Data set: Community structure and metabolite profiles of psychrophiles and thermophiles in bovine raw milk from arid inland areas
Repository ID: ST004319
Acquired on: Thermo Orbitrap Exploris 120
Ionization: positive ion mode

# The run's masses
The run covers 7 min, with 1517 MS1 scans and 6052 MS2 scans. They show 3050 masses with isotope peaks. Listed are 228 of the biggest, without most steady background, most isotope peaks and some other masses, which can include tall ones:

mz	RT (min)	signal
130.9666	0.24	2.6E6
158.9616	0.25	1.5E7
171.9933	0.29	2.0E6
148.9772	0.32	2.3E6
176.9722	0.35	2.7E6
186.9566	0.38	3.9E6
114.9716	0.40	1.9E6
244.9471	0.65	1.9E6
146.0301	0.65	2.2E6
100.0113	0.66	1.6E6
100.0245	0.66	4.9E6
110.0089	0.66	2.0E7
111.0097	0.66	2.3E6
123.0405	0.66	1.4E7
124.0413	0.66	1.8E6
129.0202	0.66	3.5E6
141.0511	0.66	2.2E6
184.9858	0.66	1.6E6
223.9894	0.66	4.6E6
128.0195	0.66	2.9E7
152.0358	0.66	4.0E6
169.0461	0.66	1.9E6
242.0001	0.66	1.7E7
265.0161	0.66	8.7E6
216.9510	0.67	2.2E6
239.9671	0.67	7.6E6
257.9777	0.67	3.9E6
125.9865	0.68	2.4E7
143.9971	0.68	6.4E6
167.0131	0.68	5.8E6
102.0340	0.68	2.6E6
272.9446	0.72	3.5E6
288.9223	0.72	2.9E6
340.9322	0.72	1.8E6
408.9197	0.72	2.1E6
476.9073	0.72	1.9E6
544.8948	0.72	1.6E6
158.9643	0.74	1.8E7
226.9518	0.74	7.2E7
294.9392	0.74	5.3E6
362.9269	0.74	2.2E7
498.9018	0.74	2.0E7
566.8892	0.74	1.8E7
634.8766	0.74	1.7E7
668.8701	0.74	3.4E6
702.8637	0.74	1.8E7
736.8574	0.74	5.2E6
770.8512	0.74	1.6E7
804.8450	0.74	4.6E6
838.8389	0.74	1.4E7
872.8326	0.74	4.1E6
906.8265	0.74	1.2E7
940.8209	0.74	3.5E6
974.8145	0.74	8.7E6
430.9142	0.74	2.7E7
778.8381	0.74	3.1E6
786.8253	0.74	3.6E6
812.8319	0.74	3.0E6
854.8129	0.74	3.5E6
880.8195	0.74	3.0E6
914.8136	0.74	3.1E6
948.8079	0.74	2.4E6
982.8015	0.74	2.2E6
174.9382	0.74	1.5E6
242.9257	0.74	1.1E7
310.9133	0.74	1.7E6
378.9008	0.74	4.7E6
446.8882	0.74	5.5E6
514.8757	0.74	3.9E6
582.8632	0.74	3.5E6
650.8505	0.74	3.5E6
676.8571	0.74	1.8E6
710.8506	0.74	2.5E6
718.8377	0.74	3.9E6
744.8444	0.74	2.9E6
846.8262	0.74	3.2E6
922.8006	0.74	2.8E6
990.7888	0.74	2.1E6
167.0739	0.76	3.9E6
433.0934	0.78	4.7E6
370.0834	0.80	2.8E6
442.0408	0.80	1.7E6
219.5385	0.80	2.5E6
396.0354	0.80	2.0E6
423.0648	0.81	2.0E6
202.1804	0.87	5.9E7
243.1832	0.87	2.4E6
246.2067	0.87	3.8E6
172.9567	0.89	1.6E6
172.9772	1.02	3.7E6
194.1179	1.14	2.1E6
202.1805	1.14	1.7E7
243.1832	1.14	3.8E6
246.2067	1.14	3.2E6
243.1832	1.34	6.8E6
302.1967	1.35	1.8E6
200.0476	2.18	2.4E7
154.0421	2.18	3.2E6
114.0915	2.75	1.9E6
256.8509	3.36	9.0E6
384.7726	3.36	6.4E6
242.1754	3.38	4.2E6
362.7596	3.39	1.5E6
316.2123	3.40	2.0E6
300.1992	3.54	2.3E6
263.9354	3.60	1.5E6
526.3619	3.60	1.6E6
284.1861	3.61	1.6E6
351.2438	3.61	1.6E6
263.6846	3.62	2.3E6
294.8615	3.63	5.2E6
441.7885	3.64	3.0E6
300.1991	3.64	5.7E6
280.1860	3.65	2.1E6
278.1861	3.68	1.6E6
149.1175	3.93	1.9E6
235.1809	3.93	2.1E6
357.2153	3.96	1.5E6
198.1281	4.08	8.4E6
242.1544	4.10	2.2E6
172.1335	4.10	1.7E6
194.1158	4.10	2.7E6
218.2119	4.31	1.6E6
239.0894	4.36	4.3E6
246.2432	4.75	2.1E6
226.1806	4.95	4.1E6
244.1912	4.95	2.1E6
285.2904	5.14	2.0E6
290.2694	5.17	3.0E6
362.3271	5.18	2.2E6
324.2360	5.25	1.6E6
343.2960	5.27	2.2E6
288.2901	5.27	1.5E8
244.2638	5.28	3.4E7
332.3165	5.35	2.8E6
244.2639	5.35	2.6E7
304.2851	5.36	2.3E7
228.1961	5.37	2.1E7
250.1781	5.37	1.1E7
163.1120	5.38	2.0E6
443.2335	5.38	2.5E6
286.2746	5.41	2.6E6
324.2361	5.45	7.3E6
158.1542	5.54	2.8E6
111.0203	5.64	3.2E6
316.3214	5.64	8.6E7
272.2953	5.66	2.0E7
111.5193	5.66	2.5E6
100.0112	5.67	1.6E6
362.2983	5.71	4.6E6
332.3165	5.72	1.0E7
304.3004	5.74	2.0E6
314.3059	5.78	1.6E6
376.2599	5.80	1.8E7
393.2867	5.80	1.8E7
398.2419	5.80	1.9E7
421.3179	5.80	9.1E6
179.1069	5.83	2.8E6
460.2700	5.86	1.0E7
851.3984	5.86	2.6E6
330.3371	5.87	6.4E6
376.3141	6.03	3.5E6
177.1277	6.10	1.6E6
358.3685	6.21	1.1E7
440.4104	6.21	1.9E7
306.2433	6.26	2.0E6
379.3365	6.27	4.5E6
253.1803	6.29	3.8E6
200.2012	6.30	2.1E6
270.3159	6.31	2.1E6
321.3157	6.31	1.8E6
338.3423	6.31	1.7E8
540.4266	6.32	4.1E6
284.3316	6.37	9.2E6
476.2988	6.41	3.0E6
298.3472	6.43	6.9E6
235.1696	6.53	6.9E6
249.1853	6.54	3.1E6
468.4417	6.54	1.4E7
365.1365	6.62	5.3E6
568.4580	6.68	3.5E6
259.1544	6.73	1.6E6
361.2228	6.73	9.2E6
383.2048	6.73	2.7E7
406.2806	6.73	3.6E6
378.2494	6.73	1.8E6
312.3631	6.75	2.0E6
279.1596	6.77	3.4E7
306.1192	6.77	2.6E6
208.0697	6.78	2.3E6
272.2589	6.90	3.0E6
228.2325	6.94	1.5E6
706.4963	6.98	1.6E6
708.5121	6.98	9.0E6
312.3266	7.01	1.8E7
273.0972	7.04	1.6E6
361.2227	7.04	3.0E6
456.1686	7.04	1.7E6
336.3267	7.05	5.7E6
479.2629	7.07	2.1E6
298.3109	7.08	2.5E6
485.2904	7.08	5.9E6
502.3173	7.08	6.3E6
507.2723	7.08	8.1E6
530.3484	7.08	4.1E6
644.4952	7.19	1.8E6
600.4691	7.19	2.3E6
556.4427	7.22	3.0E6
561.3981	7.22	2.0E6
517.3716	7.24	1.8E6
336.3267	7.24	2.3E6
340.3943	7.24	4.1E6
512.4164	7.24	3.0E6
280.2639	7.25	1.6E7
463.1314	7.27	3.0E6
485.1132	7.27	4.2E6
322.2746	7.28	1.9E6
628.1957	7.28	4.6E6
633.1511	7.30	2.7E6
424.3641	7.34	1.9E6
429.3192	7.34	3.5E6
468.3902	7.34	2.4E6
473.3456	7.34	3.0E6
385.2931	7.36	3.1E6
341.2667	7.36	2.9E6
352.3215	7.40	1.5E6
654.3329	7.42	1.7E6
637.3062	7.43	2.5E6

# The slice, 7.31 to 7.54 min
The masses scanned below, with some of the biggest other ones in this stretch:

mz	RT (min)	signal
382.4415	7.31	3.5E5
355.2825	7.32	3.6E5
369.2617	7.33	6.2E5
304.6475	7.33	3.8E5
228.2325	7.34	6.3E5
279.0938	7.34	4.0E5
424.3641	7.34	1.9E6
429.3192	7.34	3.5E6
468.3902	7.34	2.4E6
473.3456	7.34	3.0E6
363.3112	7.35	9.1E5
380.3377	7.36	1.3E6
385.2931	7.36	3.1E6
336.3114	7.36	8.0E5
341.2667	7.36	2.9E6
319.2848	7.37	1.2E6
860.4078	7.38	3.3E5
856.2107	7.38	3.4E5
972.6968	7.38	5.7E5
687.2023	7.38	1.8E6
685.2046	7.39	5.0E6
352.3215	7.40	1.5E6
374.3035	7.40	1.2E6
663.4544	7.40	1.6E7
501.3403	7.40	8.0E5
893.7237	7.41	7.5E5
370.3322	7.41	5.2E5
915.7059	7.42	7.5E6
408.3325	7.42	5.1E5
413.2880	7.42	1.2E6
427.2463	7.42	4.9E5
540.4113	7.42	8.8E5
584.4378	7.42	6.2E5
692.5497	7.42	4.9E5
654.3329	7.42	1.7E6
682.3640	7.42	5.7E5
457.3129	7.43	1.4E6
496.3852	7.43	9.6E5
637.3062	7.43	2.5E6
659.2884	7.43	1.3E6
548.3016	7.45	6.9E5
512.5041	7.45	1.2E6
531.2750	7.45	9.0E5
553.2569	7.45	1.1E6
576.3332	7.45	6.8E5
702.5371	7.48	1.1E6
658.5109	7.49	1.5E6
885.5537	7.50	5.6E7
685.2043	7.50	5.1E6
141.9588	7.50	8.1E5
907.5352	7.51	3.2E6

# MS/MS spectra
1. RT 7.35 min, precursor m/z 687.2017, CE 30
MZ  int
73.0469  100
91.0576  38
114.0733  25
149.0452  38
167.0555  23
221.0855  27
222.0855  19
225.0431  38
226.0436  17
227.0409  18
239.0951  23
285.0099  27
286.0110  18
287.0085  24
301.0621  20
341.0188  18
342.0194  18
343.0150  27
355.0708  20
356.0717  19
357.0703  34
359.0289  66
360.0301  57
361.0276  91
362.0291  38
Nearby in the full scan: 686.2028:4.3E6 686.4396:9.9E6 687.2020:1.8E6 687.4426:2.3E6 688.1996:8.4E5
Reads as siloxane background ion. The spectrum may be mixed.

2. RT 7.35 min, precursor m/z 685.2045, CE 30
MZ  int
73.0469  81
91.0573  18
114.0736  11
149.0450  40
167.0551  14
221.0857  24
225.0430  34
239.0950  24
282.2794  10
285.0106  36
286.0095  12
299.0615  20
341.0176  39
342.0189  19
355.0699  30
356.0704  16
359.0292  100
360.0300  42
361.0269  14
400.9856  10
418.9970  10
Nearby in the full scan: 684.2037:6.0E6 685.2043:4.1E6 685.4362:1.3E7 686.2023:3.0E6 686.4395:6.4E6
Reads as siloxane background ion. The spectrum may be mixed.

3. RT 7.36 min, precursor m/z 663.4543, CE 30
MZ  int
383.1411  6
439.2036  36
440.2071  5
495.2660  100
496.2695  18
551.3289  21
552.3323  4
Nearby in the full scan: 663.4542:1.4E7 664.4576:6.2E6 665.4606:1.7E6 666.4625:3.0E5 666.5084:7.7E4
Assigned ions: 495.2660 C30H40O4P+, 439.2036 C26H32O4P+. Likely Tris(2,4-di-tert-butylphenyl)phosphate, CC(C)(C)c1ccc(OP(=O)(Oc2ccc(C(C)(C)C)cc2C(C)(C)C)Oc2ccc(C(C)(C)C)cc2C(C)(C)C)c(C(C)(C)C)c1 (C42H63O4P, [M+H]+). Likely class: Organic phosphoric acids and derivatives.
Structure candidates for C42H63O4P [M+H]+, most likely first:
Tris(2,4-di-tert-butylphenyl)phosphate, CC(C)(C)c1ccc(OP(=O)(Oc2ccc(C(C)(C)C)cc2C(C)(C)C)Oc2ccc(C(C)(C)C)cc2C(C)(C)C)c(C(C)(C)C)c1 (83%)
none of these (17%)

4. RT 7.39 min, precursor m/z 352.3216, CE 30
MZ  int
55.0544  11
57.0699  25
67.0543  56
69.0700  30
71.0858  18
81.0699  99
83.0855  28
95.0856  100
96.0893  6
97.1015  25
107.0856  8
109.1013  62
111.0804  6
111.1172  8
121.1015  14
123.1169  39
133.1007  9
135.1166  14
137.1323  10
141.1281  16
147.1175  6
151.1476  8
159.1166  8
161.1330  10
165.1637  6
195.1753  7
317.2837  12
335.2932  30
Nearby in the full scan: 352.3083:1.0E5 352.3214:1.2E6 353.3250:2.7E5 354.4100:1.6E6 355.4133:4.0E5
Mass differences fit H2O + NH3 to 317.2837. Assigned ions: 123.1169 C9H15+, 109.1013 C8H13+, 95.0856 C7H11+, 81.0699 C6H9+, 69.0700 C5H9+, 67.0543 C5H7+. Tentatively the lipid FA 22:3 (C22H38O2, [M+NH4]+).

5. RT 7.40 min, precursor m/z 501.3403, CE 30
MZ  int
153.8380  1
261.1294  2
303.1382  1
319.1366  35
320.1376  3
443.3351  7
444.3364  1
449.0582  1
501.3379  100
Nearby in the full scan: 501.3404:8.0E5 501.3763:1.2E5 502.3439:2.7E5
Fragments: 443.3351 C23H48NaO6+, 319.1366 C12H24NaO8+. Tentative composition C25H50NaO8+.
Structure candidates for C25H50O8 [M+Na]+, most likely first:
CCCCCCCCCCCCCOCCOCCOCCOCCOCCOCC(=O)O (48%)
none of these (52%)

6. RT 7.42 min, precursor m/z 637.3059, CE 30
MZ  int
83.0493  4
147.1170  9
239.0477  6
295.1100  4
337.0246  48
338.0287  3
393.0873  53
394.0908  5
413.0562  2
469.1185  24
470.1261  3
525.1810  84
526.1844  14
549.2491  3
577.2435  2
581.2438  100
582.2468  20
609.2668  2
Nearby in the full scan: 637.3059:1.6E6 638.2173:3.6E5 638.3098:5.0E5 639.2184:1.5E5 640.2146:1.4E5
Mass differences fit C4H8 to 581.2438. Assigned ions: 581.2438 C29H43O8P2+, 525.1810 C25H35O8P2+. Tentative composition C33H51O8P2+.
Structure candidates for C33H50O8P2 [M+H]+, most likely first:
CC(C)(C)c1ccc(OP2(=O)OCC3(CO2)COP(=O)(Oc2ccc(C(C)(C)C)cc2C(C)(C)C)OC3)c(C(C)(C)C)c1 (47%)
none of these (53%)

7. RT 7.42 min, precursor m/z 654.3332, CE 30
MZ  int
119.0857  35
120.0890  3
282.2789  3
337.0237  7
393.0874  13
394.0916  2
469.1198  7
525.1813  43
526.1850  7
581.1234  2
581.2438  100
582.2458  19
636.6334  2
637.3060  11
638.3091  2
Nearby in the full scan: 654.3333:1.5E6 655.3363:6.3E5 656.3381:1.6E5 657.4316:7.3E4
Comes out with scan 6, and together they fit one molecule, C33H50O8P2, as [M+H]+ there and [M+NH4]+ here. So this ion is probably C33H54NO8P2+.
Structure candidates for C33H50O8P2 [M+NH4]+, most likely first:
CC(C)(C)c1ccc(OP2(=O)OCC3(CO2)COP(=O)(Oc2ccc(C(C)(C)C)cc2C(C)(C)C)OC3)c(C(C)(C)C)c1 (30%)
none of these (70%)

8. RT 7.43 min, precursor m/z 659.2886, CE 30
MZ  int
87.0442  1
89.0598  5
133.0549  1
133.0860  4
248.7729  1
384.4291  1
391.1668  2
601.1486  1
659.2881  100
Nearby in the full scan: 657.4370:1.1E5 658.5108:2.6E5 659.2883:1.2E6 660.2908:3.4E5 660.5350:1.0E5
Comes out with scan 6, and the two masses fit one molecule, C33H50O8P2, as [M+H]+ there and [M+Na]+ here. Without that clue: By mass alone: 133.0860 C6H13O3+, 89.0598 C4H9O2+, 87.0442 C4H7O2+. Often a marker: 133.0860 (polyethylene glycol unit), 89.0598 (polyethylene glycol unit); isomers are possible. No formula scored well. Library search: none.

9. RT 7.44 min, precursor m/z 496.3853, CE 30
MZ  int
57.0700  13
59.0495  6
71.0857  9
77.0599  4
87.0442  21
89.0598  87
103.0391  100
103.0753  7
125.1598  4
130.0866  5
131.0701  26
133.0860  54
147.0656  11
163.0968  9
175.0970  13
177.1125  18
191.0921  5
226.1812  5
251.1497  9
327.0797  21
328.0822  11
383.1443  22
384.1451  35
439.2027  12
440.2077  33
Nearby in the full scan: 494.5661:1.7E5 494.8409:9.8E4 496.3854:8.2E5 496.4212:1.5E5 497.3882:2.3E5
Tentative composition C25H54NO8+. The call may need more than this one scan.

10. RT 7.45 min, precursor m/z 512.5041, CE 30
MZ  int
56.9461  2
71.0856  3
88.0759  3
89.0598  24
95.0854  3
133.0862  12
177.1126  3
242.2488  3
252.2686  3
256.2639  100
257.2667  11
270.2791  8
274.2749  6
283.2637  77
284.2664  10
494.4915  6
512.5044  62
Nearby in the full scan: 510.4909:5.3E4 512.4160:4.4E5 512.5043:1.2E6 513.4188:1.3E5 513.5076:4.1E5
Ion formula C32H66NO3+; adduct and structure open. This scan alone may not settle the call.

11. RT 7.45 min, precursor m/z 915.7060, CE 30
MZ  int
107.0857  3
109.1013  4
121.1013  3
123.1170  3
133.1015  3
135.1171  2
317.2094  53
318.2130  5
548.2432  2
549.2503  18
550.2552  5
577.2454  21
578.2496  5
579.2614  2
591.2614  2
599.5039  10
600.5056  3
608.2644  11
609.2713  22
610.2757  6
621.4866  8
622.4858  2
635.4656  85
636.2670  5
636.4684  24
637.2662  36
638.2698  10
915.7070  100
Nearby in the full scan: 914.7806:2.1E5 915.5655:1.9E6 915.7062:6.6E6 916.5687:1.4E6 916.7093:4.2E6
Assigned ions: 635.4656 C39H64NaO5+, 621.4866 C39H66NaO4+, 599.5039 C39H67O4+, 317.2094 C18H30NaO3+. Tentative composition C57H96NaO7+.

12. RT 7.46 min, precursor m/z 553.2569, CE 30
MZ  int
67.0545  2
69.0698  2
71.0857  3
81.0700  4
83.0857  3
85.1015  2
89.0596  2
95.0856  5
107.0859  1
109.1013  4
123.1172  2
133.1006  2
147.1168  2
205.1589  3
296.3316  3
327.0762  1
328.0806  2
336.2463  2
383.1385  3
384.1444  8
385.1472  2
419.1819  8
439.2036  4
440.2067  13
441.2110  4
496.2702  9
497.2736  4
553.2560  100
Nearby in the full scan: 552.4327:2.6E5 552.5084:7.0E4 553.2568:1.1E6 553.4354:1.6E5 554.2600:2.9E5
By mass alone: 109.1013 C8H13+, 95.0856 C7H11+, 83.0857 C6H11+, 81.0700 C6H9+, 71.0857 C5H11+. No formula scored well. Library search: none.

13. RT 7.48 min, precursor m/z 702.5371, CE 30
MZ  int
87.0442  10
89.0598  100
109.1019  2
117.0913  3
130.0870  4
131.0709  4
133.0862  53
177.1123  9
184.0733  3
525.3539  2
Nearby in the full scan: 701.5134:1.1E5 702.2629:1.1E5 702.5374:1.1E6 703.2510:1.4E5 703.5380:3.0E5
Fragment formulas: 133.0862 C6H13O3+, 89.0598 C4H9O2+. Tentative composition C35H76NO12+.
Structure candidates for C35H72O12 [M+NH4]+, most likely first:
CCCCCCCCCCCCCOCCOCCOCCOCCOCCOCCOCCOCCOCCOCCOCCO (41%)
none of these (59%)

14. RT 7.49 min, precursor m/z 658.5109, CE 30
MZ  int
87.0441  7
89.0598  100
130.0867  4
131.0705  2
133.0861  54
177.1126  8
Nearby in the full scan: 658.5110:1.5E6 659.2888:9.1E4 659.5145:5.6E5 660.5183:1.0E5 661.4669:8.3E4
Fragments: 177.1126 C8H17O4+, 133.0861 C6H13O3+, 89.0598 C4H9O2+. C33H72NO11+; most likely C33H68O11 as [M+NH4]+. No structure assigned. Likely class: Organooxygen compounds.
Structure candidates for C33H68O11 [M+NH4]+, most likely first:
C13-Alcohol-10-ethoxylate, CCCCCCCCCCCCCOCCOCCOCCOCCOCCOCCOCCOCCOCCOCCO (23%)
CCCCCCCCCCCC(C)OCCOCCOCCOCCOCCOCCOCCOCCOCCOCCO (20%)
CC(C)CCCCCCCCCCOCCOCCOCCOCCOCCOCCOCCOCCOCCOCCO (5%)
none of these (52%)

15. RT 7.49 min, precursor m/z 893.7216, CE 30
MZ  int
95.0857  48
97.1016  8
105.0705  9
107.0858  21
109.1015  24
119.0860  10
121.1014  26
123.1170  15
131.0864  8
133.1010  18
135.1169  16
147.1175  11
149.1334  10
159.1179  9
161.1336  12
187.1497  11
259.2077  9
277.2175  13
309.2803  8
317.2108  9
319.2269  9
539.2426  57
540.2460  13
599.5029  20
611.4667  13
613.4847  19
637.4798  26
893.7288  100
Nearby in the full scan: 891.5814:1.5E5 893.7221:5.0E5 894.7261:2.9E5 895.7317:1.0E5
By mass alone: 133.1010 C10H13+, 121.1014 C9H13+, 109.1015 C8H13+, 107.0858 C8H11+, 95.0857 C7H11+. No formula scored well. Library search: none.

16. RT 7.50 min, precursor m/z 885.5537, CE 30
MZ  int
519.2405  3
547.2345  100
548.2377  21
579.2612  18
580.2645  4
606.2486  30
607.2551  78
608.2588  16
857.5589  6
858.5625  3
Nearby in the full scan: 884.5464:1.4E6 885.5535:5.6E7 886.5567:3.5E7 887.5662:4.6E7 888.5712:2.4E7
Fragments: 607.2551 C35H35N4O6+, 547.2345 C33H31N4O4+. [M+H]+ of C55H72N4O6; a weak lead is Pheophytin-b, C=Cc1c(C)c2cc3nc(c4c5[nH]c(cc6nc(cc1[nH]2)C(C=O)=C6CC)c(C)c5C(=O)C4C(=O)OC)C(CCC(=O)OCC=C(C)CCCC(C)CCCC(C)CCCC(C)C)C3C or something close to it. Likely class: Tetrapyrroles and derivatives.

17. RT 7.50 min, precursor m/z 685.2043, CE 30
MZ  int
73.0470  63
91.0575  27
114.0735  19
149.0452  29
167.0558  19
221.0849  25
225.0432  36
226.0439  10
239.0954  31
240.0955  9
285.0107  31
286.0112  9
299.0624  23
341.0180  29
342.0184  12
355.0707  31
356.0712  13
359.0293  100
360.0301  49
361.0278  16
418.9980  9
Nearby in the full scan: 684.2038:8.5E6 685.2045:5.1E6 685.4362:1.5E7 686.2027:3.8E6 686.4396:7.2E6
Reads as siloxane background ion. The spectrum may be mixed.

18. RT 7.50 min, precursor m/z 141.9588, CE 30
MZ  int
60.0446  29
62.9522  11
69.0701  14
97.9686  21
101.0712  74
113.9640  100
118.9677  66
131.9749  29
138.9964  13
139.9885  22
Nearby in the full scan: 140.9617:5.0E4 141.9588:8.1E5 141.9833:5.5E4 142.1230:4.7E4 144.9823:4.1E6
Reads as inorganic or metal-containing ion. This scan alone may not settle the call.

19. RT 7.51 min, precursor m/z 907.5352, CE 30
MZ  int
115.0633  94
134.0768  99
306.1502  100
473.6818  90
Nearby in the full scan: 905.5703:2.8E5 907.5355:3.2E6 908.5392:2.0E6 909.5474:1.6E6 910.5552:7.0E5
[M+Na]+ of C55H72N4O6; a weak lead is Pheophytin-b, C=Cc1c(C)c2cc3nc(c4c5[nH]c(cc6nc(cc1[nH]2)C(C=O)=C6CC)c(C)c5C(=O)C4C(=O)OC)C(CCC(=O)OCC=C(C)CCCC(C)CCCC(C)CCCC(C)C)C3C or something close to it. Likely class: Tetrapyrroles and derivatives. Another ion of the same compound would help confirm this.

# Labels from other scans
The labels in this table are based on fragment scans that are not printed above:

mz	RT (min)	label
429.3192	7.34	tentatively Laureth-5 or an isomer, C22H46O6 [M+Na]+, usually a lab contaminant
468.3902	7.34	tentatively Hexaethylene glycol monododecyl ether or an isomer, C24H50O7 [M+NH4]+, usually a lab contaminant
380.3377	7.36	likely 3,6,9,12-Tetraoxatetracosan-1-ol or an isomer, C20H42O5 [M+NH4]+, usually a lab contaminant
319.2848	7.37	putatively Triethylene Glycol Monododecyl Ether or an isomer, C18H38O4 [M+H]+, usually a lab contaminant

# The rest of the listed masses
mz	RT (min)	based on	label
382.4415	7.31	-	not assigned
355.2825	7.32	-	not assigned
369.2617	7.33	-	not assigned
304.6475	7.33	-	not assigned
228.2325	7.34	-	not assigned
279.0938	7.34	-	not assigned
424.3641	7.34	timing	probably [M+NH4]+ of the molecule that gives 429.3192 (tentatively Laureth-5 or an isomer), usually a lab contaminant
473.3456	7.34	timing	probably [M+Na]+ of the molecule that gives 468.3902 (tentatively Hexaethylene glycol monododecyl ether or an isomer), usually a lab contaminant
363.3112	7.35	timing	probably [M+H]+ of the molecule that gives 380.3377 (likely 3,6,9,12-Tetraoxatetracosan-1-ol or an isomer), usually a lab contaminant
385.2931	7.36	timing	probably [M+Na]+ of the molecule that gives 380.3377 (likely 3,6,9,12-Tetraoxatetracosan-1-ol or an isomer), usually a lab contaminant
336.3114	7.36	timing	probably [M+NH4]+ of the molecule that gives 319.2848 (putatively Triethylene Glycol Monododecyl Ether or an isomer), usually a lab contaminant
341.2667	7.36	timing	probably [M+Na]+ of the molecule that gives 319.2848 (putatively Triethylene Glycol Monododecyl Ether or an isomer), usually a lab contaminant
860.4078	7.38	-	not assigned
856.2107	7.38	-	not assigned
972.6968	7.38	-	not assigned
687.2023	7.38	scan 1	probably a siloxane background ion
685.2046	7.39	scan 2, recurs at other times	probably a siloxane background ion (perhaps background, or a peak's tail)
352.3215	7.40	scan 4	tentatively FA 22:3, C22H38O2 [M+NH4]+
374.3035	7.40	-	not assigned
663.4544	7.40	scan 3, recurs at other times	likely Tris(2,4-di-tert-butylphenyl)phosphate, C42H63O4P [M+H]+, usually a lab contaminant (perhaps background, or a peak's tail)
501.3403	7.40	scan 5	tentatively C25H50NaO8+
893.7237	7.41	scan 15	not assigned
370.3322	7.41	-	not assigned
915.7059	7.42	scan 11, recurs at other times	tentatively C57H96NaO7+ (perhaps background, or a peak's tail)
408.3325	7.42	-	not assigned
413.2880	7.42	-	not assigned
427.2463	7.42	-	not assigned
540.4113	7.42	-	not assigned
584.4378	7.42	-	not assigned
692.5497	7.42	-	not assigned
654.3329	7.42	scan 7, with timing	probably [M+NH4]+ of the molecule that gives 637.3062 (tentatively C33H50O8P2)
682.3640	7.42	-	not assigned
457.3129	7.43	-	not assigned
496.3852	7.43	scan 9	tentatively C25H54NO8+
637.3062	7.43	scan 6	tentatively C33H51O8P2+, which with 659.2884 and 654.3329 fits [M+H]+ of C33H50O8P2
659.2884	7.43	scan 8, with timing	probably [M+Na]+ of the molecule that gives 637.3062 (tentatively C33H50O8P2)
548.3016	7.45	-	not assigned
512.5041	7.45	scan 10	probably C32H66NO3+
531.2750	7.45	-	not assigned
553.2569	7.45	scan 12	not assigned
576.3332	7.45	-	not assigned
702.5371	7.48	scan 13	tentatively C35H76NO12+
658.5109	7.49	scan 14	probably C33H68O11 [M+NH4]+
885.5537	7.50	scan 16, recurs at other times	tentatively Pheophytin-b or an isomer, C55H72N4O6 [M+H]+ (perhaps background, or a peak's tail)
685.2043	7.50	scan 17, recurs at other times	probably a siloxane background ion (perhaps background, or a peak's tail)
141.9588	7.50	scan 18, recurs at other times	probably an inorganic or metal-containing ion (perhaps background, or a peak's tail)
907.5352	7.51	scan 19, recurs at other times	tentatively Pheophytin-b or an isomer, C55H72N4O6 [M+Na]+ (perhaps background, or a peak's tail)

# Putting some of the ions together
- At 7.34 min, 2 masses probably come from one molecule, tentatively Laureth-5 or an isomer (C22H46O6), usually a lab contaminant: 429.3192 [M+Na]+ and 424.3641 [M+NH4]+.
- At 7.34 min, 2 masses probably come from one molecule, tentatively Hexaethylene glycol monododecyl ether or an isomer (C24H50O7), usually a lab contaminant: 468.3902 [M+NH4]+ and 473.3456 [M+Na]+.
- At 7.36 min, 3 masses probably come from one molecule, likely 3,6,9,12-Tetraoxatetracosan-1-ol or an isomer (C20H42O5), usually a lab contaminant: 380.3377 [M+NH4]+, 363.3112 [M+H]+ and 385.2931 [M+Na]+.
- At 7.37 min, 3 masses probably come from one molecule, putatively Triethylene Glycol Monododecyl Ether or an isomer (C18H38O4), usually a lab contaminant: 319.2848 [M+H]+, 341.2667 [M+Na]+ and 336.3114 [M+NH4]+.
- At 7.43 min, 3 masses probably come from one molecule, C33H50O8P2: 637.3062 [M+H]+, 659.2884 [M+Na]+ and 654.3329 [M+NH4]+.